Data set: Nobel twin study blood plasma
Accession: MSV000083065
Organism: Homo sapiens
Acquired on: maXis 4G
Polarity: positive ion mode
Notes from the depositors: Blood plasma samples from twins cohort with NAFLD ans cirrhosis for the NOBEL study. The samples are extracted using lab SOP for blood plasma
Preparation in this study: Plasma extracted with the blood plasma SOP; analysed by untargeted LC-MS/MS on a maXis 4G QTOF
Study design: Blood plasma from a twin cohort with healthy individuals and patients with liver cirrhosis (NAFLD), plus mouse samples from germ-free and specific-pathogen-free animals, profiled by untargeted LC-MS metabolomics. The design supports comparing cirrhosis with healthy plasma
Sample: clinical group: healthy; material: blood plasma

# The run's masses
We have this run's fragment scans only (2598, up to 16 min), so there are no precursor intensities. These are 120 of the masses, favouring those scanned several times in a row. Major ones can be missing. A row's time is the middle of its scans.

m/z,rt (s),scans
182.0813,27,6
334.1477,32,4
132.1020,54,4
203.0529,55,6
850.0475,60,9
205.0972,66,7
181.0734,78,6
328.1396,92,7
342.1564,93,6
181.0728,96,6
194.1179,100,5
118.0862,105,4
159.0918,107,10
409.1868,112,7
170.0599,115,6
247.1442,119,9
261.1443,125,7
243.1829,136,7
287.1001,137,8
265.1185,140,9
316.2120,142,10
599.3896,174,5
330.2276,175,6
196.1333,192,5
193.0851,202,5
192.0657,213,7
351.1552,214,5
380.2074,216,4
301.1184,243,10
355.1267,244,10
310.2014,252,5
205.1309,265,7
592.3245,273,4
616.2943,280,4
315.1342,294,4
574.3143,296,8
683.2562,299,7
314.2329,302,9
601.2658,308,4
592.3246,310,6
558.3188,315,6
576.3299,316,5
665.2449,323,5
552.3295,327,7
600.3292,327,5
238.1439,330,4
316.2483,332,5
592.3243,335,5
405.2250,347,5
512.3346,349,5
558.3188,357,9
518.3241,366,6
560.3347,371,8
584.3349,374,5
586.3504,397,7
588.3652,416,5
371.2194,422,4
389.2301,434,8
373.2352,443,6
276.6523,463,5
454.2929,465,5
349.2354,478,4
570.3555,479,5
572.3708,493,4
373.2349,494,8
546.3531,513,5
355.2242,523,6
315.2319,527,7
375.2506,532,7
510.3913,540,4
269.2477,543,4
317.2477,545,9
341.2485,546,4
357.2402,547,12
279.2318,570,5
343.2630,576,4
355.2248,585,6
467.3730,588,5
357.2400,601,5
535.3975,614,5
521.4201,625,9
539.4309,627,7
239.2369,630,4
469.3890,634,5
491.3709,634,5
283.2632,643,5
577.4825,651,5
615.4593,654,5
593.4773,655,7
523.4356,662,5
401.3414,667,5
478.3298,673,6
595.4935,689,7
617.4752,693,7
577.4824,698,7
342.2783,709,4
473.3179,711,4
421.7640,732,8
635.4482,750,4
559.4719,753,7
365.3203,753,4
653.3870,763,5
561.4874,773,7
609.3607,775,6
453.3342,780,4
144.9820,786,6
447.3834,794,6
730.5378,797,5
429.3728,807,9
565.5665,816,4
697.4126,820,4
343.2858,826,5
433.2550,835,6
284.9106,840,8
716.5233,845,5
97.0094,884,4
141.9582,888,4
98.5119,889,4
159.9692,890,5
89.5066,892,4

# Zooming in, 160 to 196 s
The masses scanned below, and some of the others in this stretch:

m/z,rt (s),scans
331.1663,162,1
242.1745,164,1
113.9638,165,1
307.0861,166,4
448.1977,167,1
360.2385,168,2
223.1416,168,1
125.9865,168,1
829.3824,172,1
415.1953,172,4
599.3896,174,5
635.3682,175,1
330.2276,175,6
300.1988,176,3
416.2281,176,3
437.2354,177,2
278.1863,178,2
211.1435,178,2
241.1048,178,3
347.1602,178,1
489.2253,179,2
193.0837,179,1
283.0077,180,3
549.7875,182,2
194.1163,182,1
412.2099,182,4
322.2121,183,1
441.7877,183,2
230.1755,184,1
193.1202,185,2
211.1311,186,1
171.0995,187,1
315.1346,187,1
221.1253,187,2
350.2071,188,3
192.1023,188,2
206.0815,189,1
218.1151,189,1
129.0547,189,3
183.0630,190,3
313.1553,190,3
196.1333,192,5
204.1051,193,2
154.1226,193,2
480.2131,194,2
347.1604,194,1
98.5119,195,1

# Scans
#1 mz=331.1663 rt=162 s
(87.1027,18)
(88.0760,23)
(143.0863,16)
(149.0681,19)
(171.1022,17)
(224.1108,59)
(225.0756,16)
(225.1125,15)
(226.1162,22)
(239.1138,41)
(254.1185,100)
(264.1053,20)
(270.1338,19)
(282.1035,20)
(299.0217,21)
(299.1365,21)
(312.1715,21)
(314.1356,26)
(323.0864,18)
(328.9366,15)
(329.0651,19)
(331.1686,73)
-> Low-mass fragments fit 88.0760 C4H10NO+.

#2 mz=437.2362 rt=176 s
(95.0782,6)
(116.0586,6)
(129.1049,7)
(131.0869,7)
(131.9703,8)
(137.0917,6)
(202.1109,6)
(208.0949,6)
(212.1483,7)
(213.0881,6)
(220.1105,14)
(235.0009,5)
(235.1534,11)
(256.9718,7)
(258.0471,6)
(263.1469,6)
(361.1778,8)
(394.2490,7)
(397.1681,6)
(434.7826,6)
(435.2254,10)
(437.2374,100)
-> Best ion formula, uncertain: C18H38NaO10+. This ion alone may not settle the call.

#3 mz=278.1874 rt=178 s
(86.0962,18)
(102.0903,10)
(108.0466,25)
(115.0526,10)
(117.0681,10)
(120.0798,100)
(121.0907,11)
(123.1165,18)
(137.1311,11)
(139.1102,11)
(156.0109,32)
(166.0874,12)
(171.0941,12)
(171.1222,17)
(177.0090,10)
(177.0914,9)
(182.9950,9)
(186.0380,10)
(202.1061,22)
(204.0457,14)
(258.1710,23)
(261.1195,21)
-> Low-mass fragments fit 123.1165 C9H15+, 86.0962 C5H12N+.

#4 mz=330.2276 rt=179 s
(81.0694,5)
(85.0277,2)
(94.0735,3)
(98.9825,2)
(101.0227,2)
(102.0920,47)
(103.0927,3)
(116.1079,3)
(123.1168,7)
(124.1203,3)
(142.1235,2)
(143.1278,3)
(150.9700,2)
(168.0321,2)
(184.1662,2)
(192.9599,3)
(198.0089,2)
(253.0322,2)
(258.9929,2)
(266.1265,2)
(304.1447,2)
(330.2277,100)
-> Best ion formula, uncertain: C17H32NO5+. (p = 0.88).
Peaks:
  81.0694 C6H9+
  85.0277 C4H5O2+
  101.0227 C4H5O3+
  102.0920 C5H12NO+
  123.1168 C9H15+
  142.1235 C8H16NO+
  330.2277 C17H32NO5+ (precursor)

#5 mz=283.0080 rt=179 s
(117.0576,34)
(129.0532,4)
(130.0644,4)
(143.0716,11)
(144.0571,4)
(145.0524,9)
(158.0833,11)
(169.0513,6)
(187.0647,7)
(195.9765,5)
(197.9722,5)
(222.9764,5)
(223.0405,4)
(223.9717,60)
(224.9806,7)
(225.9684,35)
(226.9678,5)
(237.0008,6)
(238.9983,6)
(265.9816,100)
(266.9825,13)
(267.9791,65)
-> Best ion formula, uncertain: C11H12BrN2O2+. This scan alone may not settle the call.

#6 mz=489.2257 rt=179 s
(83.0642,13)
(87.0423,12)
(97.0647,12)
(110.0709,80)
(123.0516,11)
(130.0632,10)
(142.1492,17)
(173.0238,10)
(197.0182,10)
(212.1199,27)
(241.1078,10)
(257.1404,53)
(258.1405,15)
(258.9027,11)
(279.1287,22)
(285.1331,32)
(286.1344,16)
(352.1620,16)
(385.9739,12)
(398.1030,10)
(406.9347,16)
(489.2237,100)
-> Best ion formula, uncertain: C26H29N6O4+. This scan alone may not settle the call. (p = 0.80).
Candidates for C26H28N6O4 [M+H]+, with the chance of each:
  NC(Cc1cnc[nH]1)C(=O)NC(Cc1ccccc1)C(=O)NC(Cc1c[nH]c2ccccc12)C(=O)O, p=27%
  NC(Cc1ccccc1)C(=O)NC(Cc1cnc[nH]1)C(=O)NC(Cc1c[nH]c2ccccc12)C(=O)O, p=19%
  other, p=54%
Peaks:
  97.0647 C6H9O+
  110.0709 C5H8N3+
  197.0182 C5H3N5O4+•
  212.1199 C15H16O+•
  241.1078 C13H13N4O+
  257.1404 C14H17N4O+
  258.1405 C20H18+•
  286.1344 C19H16N3+
  489.2237 C26H29N6O4+ (precursor)

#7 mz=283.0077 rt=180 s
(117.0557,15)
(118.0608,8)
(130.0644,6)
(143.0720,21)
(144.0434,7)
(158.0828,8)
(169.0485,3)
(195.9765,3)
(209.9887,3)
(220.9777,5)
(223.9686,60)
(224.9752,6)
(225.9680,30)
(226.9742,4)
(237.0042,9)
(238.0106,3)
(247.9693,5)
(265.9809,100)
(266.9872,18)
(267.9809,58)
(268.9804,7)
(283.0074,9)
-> Best ion formula, uncertain: C11H12BrN2O2+. This scan alone may not settle the call.

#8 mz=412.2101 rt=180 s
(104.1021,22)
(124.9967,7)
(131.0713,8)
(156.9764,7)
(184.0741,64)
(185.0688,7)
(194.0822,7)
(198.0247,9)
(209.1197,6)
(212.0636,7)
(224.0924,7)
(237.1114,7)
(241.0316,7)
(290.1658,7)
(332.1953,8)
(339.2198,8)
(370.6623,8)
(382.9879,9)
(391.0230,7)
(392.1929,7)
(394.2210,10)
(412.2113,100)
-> Best ion formula, uncertain: C17H35NO8P+. This scan alone may not settle the call.

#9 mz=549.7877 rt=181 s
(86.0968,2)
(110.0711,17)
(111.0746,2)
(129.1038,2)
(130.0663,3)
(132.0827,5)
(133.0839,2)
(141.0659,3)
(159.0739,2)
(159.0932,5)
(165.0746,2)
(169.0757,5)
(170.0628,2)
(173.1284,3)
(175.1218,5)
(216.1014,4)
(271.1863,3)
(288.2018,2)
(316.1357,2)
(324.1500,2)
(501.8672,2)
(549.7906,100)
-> Low-mass fragments fit 173.1284 C8H17N2O2+, 141.0659 C6H9N2O2+, 110.0711 C5H8N3+, 86.0968 C5H12N+.

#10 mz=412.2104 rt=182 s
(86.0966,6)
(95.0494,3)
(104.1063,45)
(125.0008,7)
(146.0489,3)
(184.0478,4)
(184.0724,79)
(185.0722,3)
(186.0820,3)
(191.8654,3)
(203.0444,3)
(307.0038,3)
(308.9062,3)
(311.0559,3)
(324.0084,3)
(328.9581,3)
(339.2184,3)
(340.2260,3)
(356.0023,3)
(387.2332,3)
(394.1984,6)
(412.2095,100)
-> Best ion formula, uncertain: C17H35NO8P+. This scan alone may not settle the call. (p = 0.73).
Peaks:
  86.0966 C5H12N+
  104.1063 C5H14NO+
  184.0724 C5H15NO4P+
  394.1984 C17H33NO7P+
  412.2095 C17H35NO8P+ (precursor)

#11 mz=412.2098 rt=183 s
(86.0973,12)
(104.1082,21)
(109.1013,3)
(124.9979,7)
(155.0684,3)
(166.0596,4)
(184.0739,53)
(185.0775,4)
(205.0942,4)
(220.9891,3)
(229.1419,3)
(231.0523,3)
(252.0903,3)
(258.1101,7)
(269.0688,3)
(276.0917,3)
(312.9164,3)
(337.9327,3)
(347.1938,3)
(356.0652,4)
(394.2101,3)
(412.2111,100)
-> Best ion formula, uncertain: C17H35NO8P+. This scan alone may not settle the call. (p = 0.72).
Candidates for C17H34NO8P [M+H]+, with the chance of each:
  CCCCCC(=O)OCC(COP(=O)([O-])OCC[N+](C)(C)C)OC(=O)CC, p=4%
  CCCCCCC(=O)OCC(COP(=O)([O-])OCC[N+](C)(C)C)OC(C)=O (in silico), p=3%
  other, p=93%
Peaks:
  86.0973 C5H12N+
  109.1013 C8H13+
  184.0739 C5H15NO4P+
  258.1101 C8H21NO6P+
  412.2111 C17H35NO8P+ (precursor)

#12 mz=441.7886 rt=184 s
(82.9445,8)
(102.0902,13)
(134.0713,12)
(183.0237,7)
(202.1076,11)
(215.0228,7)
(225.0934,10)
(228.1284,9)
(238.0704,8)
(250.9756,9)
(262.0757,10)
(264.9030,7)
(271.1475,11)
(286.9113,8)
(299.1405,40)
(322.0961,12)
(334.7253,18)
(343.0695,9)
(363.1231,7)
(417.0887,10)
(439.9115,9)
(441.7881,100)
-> Low-mass fragments fit 134.0713 C7H8N3+.

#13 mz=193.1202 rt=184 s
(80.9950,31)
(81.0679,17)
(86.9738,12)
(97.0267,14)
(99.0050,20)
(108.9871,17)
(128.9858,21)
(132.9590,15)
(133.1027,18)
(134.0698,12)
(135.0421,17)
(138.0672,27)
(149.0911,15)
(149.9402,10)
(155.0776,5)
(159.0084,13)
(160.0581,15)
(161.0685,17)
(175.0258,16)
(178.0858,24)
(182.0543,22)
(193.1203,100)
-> Best ion formula, uncertain: C10H18NaO2+. This ion alone may not settle the call.

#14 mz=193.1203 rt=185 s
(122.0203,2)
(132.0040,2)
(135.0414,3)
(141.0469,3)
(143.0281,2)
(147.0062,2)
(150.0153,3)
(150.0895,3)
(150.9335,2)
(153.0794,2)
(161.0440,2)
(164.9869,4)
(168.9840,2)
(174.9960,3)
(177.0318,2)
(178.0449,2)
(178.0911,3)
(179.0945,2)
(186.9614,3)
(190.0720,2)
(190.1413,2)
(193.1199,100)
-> Best ion formula, uncertain: C10H18NaO2+. This ion alone may not settle the call.

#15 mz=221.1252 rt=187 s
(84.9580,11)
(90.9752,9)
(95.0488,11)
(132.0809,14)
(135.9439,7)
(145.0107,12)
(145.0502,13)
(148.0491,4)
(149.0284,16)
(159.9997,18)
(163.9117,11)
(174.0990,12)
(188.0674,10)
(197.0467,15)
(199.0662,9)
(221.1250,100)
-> Low-mass fragments fit 95.0488 C6H7O+.

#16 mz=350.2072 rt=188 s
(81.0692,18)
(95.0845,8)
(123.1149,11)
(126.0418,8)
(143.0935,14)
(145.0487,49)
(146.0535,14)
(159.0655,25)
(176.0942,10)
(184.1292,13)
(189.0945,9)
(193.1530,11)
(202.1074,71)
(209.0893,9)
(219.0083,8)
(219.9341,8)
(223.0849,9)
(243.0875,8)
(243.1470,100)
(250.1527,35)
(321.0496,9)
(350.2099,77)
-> Low-mass fragments fit 159.0655 C7H11O4+, 81.0692 C6H9+. Candidate ion formulas, none certain: C18H28N3O4+ 0.29.

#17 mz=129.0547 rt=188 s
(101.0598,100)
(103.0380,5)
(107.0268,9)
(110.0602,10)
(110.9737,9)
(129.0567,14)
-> Ion C6H9O3+, likely [M+H]+ of C6H8O3; structure open. (p = 0.79).
Candidates for C6H8O3 [M+H]+, with the chance of each:
  Furaneol, CC1=C(O)C(=O)C(C)O1, p=36%
  other, p=64%
Peaks:
  101.0598 C5H9O2+
  103.0380 C4H7O3+

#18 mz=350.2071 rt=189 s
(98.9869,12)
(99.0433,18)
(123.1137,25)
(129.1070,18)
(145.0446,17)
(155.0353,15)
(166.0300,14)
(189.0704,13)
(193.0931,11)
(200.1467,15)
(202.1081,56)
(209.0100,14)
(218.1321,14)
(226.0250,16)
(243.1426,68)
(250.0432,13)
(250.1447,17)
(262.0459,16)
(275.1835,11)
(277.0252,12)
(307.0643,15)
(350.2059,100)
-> Best ion formula, uncertain: C18H28N3O4+. This scan alone may not settle the call. Much of the strong signal is not assigned to this ion.

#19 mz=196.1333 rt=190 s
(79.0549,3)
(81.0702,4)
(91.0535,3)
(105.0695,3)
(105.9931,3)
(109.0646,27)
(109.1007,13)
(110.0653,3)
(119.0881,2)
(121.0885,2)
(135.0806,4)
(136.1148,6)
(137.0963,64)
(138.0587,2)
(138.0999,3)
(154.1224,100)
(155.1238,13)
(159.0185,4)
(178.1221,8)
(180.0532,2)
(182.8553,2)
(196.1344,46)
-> The ion is C11H18NO2+. (p = 1.00).
Peaks:
  109.0646 C7H9O+
  109.1007 C8H13+
  137.0963 C9H13O+
  154.1224 C9H16NO+
  178.1221 C11H16NO+
  196.1344 C11H18NO2+ (precursor)

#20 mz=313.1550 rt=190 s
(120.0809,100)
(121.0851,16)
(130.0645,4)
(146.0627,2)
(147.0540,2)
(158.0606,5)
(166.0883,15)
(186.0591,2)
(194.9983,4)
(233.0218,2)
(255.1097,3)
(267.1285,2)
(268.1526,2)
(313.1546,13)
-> [M+H]+ of C18H20N2O3; a weak lead is Phe-Phe, NC(Cc1ccccc1)C(=O)NC(Cc1ccccc1)C(=O)O or something close to it. (p = 0.54). Likely class: Carboxylic acids and derivatives. This scan alone may not settle the call.
Peaks:
  120.0809 C8H10N+
  130.0645 C9H8N+
  158.0606 C10H8NO+
  313.1546 C18H21N2O3+ (precursor)

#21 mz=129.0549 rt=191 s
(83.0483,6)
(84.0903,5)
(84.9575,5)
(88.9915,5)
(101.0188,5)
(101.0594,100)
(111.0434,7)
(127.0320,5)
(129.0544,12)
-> The ion is C6H9O3+. (p = 1.00).
Candidates for C6H10O4 [M+H-H2O]+, with the chance of each:
  Monomethyl glutaric acid, COC(=O)CCCC(=O)O, p=27%
  adipic acid, O=C(O)CCCCC(=O)O, p=9%
  2-Methylglutaric acid, CC(CCC(=O)O)C(=O)O, p=4%
  other, p=60%
Peaks:
  83.0483 C5H7O+
  101.0594 C5H9O2+
  111.0434 C6H7O2+
  129.0544 C6H9O3+ (precursor)

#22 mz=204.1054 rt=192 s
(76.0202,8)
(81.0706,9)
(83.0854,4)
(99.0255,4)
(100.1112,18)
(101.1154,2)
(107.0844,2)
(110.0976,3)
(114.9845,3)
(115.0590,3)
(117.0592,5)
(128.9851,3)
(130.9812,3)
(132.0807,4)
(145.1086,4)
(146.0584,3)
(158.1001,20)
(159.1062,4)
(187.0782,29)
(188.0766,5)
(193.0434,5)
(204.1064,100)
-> Ion C9H18NO2S+, likely [M+H]+ of C9H17NO2S; structure open. (p = 0.93). Likely class: Carboxylic acids and derivatives. This scan alone may not settle the call.
Candidates for C9H17NO2S [M+H]+, with the chance of each:
  2-pentyl-1,3-thiazolidine-4-carboxylic acid, CCCCCC1NC(C(=O)O)CS1, p=24%
  2-pentan-2-yl-1,3-thiazolidine-4-carboxylic acid, CCCC(C)C1NC(C(=O)O)CS1, p=11%
  CC(C)CCC1NC(C(=O)O)CS1 (in silico), p=3%
  other, p=62%
Peaks:
  81.0706 C6H9+
  83.0854 C6H11+
  99.0255 C5H7S+
  100.1112 C6H14N+
  132.0807 C9H10N+
  158.1001 C8H16NS+
  187.0782 C9H15O2S+
  204.1064 C9H18NO2S+ (precursor)

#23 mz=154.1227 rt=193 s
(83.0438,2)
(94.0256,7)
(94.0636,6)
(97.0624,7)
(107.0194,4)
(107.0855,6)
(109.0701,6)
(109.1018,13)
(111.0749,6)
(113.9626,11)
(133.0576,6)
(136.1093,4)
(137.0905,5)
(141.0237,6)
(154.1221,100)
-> The ion is C9H16NO+.

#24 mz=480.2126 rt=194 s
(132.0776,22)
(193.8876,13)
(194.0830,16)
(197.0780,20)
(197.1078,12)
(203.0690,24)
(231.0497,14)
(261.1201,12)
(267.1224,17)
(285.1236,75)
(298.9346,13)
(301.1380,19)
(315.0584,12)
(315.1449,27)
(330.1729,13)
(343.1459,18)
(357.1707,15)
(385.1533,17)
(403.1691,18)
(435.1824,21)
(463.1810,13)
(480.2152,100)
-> Best ion formula, uncertain: C26H30N3O6+.

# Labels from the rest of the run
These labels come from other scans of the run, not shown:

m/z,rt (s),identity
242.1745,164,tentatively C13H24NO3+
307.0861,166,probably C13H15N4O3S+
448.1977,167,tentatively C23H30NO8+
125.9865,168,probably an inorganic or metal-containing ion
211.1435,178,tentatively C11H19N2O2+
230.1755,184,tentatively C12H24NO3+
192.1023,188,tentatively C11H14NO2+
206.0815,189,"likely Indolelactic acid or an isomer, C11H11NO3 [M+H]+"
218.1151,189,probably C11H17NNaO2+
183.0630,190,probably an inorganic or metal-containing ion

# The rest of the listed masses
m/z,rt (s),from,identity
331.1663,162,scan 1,no label
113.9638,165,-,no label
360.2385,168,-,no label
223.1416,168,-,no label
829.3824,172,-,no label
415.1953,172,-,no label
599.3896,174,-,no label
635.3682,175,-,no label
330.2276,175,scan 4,tentatively C17H32NO5+
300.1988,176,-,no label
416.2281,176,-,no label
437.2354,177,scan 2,tentatively C18H38NaO10+
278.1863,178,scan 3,no label
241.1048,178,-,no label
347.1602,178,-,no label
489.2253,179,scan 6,tentatively C26H29N6O4+
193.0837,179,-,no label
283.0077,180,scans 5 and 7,tentatively C11H12BrN2O2+
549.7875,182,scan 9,no label
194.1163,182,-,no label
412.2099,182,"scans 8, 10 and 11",tentatively C17H35NO8P+
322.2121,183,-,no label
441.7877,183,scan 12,no label
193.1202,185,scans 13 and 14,tentatively C10H18NaO2+
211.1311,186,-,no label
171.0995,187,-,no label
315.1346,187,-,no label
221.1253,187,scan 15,no label
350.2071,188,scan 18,tentatively C18H28N3O4+ (the spectrum may be mixed)
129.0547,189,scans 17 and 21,probably C6H8O3 [M+H]+
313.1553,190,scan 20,"tentatively Phe-Phe or an isomer, C18H20N2O3 [M+H]+"
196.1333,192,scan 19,C11H18NO2+
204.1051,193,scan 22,probably C9H17NO2S [M+H]+
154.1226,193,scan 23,probably C9H16NO+
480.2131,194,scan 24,tentatively C26H30N3O6+
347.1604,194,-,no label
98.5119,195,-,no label